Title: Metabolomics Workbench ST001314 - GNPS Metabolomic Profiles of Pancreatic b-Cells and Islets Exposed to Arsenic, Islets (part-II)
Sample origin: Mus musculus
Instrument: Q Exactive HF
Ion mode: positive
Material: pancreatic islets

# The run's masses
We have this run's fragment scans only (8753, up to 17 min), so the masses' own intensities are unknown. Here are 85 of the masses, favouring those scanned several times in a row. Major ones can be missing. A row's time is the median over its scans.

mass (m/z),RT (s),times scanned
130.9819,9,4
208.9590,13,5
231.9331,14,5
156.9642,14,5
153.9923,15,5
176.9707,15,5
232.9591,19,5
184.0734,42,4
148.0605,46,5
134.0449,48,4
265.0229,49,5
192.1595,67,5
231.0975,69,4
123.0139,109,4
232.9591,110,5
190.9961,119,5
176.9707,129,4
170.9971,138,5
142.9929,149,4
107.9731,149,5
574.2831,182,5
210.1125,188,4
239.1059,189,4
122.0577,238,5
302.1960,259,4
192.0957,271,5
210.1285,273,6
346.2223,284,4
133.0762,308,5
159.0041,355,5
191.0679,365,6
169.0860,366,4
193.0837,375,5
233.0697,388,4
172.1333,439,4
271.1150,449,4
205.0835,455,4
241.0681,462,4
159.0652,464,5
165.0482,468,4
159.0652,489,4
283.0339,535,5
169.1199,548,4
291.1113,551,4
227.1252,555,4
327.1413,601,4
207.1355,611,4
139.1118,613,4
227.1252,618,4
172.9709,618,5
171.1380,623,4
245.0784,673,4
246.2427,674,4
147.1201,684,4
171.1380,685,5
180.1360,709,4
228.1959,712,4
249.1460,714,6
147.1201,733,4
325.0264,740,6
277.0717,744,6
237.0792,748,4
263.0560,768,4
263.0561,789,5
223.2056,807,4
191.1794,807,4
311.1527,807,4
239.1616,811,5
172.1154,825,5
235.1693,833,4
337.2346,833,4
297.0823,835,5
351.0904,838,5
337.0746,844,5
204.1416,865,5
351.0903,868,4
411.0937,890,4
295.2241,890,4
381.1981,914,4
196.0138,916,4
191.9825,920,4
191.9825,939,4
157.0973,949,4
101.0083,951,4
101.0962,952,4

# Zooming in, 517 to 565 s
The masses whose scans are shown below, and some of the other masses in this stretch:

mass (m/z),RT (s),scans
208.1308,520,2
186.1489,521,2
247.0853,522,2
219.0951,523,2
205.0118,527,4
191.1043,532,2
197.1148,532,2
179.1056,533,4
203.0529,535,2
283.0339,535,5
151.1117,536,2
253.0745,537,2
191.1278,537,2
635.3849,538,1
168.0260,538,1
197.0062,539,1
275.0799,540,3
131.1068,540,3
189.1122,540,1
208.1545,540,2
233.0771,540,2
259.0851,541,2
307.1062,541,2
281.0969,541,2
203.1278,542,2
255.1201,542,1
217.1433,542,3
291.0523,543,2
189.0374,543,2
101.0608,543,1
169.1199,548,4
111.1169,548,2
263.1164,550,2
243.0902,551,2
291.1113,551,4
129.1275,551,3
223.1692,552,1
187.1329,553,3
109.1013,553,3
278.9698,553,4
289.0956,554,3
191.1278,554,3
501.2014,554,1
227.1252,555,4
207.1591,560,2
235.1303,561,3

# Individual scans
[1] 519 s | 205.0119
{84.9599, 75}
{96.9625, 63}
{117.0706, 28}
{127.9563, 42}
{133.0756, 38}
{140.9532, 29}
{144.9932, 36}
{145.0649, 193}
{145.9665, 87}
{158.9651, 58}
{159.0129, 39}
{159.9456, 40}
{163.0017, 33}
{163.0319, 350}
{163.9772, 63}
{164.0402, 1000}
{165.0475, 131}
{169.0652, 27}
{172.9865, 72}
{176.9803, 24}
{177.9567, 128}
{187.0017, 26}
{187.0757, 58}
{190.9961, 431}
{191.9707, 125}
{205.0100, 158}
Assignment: Reads as inorganic or metal-containing ion. This scan alone may not settle the call. (p = 0.78)

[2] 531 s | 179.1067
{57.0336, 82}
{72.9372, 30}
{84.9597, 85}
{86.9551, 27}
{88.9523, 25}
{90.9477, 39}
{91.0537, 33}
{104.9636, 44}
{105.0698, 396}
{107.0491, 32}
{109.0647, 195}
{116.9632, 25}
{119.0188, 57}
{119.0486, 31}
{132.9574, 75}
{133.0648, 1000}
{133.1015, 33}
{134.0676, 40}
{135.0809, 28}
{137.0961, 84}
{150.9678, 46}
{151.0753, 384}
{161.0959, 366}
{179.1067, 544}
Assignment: C11H15O2+; most likely C11H14O2 as [M+H]+. No structure assigned. (p = 0.98).
Annotated peaks: 179.1067 precursor; 161.0959 C11H13O+ loss of H2O; 151.0753 C9H11O2+ loss of C2H4; 137.0961 C9H13O+ loss of C2H2O; 133.0648 C9H9O+ loss of C2H6O; 109.0647 C7H9O+ loss of C4H6O; 105.0698 C8H9+ loss of C3H6O2; 57.0336 C3H5O+ loss of C8H10O

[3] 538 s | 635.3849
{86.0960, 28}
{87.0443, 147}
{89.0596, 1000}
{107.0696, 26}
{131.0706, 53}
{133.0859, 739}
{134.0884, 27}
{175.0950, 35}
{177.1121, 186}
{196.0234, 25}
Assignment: Likely HO-PEG14-OH, OCCOCCOCCOCCOCCOCCOCCOCCOCCOCCOCCOCCOCCOCCO (C28H58O15, [M+H]+). (p = 0.83). Likely class: Organooxygen compounds.
Candidates for C28H58O15 [M+H]+, with the chance of each: HO-PEG14-OH, OCCOCCOCCOCCOCCOCCOCCOCCOCCOCCOCCOCCOCCOCCO (0.83); not listed (0.17)
Annotated peaks: 177.1121 C8H17O4+ (*CCOCCOCCOCCO); 133.0859 C6H13O3+ (*CCOCCOCCO); 131.0706 C6H11O3+; 89.0596 C4H9O2+ (*CCOCCO); 87.0443 C4H7O2+

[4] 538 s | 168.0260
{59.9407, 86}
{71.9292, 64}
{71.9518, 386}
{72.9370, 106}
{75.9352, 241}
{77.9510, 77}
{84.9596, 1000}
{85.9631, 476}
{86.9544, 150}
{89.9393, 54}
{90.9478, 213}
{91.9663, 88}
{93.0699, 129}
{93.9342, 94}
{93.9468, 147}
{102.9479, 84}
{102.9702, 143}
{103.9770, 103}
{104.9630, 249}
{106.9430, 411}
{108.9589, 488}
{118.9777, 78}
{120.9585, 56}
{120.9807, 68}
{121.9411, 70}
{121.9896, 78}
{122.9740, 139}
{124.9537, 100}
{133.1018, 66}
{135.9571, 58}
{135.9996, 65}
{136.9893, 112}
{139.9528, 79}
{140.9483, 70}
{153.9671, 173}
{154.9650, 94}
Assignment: Reads as inorganic or metal-containing ion. (p = 0.80)

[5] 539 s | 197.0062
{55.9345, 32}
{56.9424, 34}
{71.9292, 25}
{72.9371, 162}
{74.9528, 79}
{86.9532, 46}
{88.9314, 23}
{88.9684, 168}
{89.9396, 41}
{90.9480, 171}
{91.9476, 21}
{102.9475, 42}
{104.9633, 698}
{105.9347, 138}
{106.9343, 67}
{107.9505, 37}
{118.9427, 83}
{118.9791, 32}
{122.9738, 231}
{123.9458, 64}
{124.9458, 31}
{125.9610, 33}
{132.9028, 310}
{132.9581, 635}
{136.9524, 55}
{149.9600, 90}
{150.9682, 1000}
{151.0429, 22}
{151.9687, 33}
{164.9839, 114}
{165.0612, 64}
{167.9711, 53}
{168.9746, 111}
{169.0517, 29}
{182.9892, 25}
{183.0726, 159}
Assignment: Reads as inorganic or metal-containing ion. (p = 0.80)

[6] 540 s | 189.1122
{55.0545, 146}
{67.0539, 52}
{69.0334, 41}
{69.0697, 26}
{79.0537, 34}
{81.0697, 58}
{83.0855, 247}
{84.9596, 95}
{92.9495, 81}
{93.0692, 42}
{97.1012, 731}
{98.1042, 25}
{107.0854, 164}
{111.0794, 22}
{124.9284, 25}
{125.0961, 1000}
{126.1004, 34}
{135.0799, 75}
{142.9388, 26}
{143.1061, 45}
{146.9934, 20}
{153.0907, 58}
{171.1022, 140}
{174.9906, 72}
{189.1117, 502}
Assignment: Putatively Azelaic acid (C9H16O4, [M+H]+): O=C(O)CCCCCCCC(=O)O In shorthand, FA 9:1;O2.
Annotated peaks: 189.1117 precursor; 171.1022 C9H15O3+ loss of H2O; 153.0907 C9H13O2+ loss of 2 H2O; 143.1061 C8H15O2+ loss of CH2O2; 135.0799 C9H11O+ loss of 3 H2O; 125.0961 C8H13O+ loss of CH2O2 + H2O; 111.0794 C7H11O+ loss of C2H6O3; 107.0854 C8H11+; 97.1012 C7H13+ loss of C2H4O4; 93.0692 C7H9+; 83.0855 C6H11+ loss of C3H6O4; 81.0697 C6H9+ loss of C3H8O4; 79.0537 C6H7+; 69.0697 C5H9+ loss of C4H8O4; 69.0334 C4H5O+ loss of C5H12O3; 67.0539 C5H7+ loss of C4H10O4; 55.0545 C4H7+ loss of C5H10O4

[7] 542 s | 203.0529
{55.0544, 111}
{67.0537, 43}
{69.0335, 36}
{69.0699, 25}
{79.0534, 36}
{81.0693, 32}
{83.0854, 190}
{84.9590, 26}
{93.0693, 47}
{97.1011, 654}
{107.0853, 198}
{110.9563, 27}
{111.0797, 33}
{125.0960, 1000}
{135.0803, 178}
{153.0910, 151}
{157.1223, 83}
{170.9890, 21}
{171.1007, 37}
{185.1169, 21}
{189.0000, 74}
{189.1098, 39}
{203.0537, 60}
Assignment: Tentative composition C6H12NaO6+. This spectrum alone may not be enough to confirm it. Much of the strong signal is not assigned to this ion.

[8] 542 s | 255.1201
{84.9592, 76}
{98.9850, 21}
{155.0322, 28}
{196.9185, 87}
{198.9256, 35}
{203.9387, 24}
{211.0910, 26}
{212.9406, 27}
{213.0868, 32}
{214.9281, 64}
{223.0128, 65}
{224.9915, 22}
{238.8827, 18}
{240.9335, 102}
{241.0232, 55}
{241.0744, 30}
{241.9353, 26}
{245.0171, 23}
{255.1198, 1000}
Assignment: Tentative composition C11H20NaO5+. Another ion of the same compound would help confirm this.

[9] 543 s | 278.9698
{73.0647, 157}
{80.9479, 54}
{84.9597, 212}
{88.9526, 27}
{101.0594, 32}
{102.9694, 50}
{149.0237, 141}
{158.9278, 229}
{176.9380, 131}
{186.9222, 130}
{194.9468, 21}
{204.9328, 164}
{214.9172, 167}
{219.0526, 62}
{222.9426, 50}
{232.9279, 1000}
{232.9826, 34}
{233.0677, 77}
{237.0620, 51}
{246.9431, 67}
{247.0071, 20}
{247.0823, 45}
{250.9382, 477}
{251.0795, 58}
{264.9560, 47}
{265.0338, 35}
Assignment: Reads as inorganic or metal-containing ion. (p = 0.80)

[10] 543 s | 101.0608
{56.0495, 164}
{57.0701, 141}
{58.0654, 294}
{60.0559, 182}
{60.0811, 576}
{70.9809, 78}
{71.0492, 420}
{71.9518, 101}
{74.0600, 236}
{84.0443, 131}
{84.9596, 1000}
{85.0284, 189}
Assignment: Losses from the precursor: CH2O to 71.0492, CO2 to 57.0701. Formula: undetermined. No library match.

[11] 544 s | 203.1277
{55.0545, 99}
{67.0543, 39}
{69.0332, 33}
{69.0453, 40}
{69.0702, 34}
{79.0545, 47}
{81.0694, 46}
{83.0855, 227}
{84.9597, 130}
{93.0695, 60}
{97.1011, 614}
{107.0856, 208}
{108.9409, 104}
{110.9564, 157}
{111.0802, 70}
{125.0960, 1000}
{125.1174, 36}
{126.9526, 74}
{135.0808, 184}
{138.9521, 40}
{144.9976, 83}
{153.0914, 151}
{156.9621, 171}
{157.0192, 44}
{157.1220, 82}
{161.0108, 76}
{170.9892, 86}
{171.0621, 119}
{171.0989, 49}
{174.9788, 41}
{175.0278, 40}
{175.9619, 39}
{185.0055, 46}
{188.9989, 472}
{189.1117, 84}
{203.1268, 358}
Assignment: The ion is C10H19O4+. Possibly formed in the source. (p = 0.97).
Annotated peaks: 203.1268 precursor; 189.1117 C9H17O4+ loss of CH2; 157.1220 C9H17O2+ loss of CH2O2; 153.0914 C9H13O2+; 135.0808 C9H11O+; 125.0960 C8H13O+ loss of C2H6O3; 111.0802 C7H11O+ loss of C3H8O3; 107.0856 C8H11+; 97.1011 C7H13+ loss of C3H6O4; 93.0695 C7H9+; 83.0855 C6H11+ loss of C4H8O4; 81.0694 C6H9+ loss of C4H10O4; 79.0545 C6H7+; 55.0545 C4H7+ loss of C6H12O4

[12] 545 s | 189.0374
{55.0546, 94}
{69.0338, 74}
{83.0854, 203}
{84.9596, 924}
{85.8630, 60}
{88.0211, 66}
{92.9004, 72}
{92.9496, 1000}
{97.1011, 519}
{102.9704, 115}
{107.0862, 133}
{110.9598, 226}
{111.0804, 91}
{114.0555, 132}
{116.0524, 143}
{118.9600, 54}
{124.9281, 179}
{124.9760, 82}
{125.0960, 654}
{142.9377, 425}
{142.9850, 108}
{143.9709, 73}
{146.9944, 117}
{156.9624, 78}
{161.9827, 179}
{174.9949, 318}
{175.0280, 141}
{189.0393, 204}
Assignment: Formula: undetermined. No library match.

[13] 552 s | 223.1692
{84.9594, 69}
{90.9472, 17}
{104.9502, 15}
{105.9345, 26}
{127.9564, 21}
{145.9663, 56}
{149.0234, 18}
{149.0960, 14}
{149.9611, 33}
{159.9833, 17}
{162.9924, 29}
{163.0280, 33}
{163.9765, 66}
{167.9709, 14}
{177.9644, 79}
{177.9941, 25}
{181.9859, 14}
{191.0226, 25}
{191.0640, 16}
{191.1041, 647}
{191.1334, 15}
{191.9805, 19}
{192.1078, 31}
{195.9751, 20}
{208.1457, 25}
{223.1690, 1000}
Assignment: Tentative composition C14H23O2+. This spectrum alone may not be enough to confirm it.

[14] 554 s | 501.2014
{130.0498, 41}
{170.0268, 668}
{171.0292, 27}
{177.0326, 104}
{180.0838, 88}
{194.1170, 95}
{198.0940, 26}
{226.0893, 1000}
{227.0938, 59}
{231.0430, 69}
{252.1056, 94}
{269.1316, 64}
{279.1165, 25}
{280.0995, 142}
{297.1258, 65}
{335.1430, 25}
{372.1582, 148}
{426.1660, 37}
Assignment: C21H33N4O8S+; most likely C21H32N4O8S as [M+H]+. No structure assigned. (p = 0.88). Likely class: Carboxylic acids and derivatives.
Annotated peaks: 372.1582 C16H26N3O5S+ loss of C5H7NO3; 297.1258 C14H21N2O3S+; 280.0995 C14H18NO3S+; 252.1056 C13H18NO2S+; 226.0893 C11H16NO2S+; 194.1170 C11H16NO2+; 180.0838 C10H14NS+; 170.0268 C7H8NO2S+; 130.0498 C5H8NO3+

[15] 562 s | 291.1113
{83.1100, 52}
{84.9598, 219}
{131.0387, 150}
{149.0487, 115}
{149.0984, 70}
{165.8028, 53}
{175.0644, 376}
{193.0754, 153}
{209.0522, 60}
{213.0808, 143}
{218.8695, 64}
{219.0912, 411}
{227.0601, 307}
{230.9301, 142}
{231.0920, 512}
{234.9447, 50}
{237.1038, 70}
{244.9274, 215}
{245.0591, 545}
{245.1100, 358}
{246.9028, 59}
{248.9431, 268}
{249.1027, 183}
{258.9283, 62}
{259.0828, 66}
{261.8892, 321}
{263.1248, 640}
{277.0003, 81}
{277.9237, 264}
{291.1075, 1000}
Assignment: Probably not a sample metabolite as such: calcium adduct ion, CaC12H22NO3Na+. (p = 0.52)

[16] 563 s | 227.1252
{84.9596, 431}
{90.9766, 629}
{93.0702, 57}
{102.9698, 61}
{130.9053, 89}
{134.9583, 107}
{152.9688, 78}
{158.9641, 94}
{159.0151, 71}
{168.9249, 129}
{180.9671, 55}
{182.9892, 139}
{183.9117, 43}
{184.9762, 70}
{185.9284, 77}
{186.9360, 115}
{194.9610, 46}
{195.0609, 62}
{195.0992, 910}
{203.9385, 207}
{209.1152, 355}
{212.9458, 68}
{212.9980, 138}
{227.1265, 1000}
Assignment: Tentative composition C10H20NaO4+.

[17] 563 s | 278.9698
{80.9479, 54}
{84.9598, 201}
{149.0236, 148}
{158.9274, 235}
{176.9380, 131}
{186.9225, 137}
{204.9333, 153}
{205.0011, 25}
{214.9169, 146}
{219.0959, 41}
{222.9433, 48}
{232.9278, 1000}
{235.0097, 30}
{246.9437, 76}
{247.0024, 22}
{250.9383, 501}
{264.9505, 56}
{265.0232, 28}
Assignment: Reads as inorganic or metal-containing ion. (p = 0.80)

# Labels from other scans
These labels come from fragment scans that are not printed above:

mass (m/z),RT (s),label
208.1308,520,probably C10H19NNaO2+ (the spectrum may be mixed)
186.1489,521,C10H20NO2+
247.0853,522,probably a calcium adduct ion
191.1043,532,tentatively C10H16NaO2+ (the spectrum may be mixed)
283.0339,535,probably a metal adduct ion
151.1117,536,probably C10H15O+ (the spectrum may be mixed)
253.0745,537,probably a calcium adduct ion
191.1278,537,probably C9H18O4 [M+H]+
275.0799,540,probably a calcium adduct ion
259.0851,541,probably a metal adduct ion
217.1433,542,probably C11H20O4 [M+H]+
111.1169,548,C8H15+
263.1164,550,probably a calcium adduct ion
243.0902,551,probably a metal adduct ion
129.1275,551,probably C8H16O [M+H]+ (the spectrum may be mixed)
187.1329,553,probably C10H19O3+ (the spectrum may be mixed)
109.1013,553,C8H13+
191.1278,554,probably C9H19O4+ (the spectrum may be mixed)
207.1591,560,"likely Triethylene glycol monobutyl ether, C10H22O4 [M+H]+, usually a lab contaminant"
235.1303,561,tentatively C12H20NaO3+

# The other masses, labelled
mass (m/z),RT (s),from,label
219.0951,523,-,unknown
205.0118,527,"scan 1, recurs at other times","probably an inorganic or metal-containing ion (perhaps background, or a peak's tail)"
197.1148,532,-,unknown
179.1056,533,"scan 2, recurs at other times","probably C11H14O2 [M+H]+ (perhaps background, or a peak's tail)"
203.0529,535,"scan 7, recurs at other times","tentatively C6H12NaO6+ (the spectrum may be mixed) (perhaps background, or a peak's tail)"
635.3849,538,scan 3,"likely HO-PEG14-OH, C28H58O15 [M+H]+, usually a lab contaminant"
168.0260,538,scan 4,probably an inorganic or metal-containing ion
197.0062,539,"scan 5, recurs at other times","probably an inorganic or metal-containing ion (perhaps background, or a peak's tail)"
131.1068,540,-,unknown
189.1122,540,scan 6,"putatively Azelaic acid, C9H16O4 [M+H]+"
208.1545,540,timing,probably [M+NH4]+ of the molecule that gives 191.1278 (C9H18O4)
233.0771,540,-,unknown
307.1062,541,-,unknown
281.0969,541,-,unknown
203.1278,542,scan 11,C10H19O4+
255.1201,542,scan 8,tentatively C11H20NaO5+
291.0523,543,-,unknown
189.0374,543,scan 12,unknown
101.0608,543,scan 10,unknown
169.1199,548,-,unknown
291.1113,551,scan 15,probably a calcium adduct ion
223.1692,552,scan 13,tentatively C14H23O2+
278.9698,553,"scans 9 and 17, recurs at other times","probably an inorganic or metal-containing ion (perhaps background, or a peak's tail)"
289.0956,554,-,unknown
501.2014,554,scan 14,probably C21H32N4O8S [M+H]+
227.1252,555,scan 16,tentatively C10H20NaO4+

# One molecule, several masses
- At 537 s, 2 masses probably come from one molecule, C9H18O4: 191.1278 [M+H]+ and 208.1545 [M+NH4]+.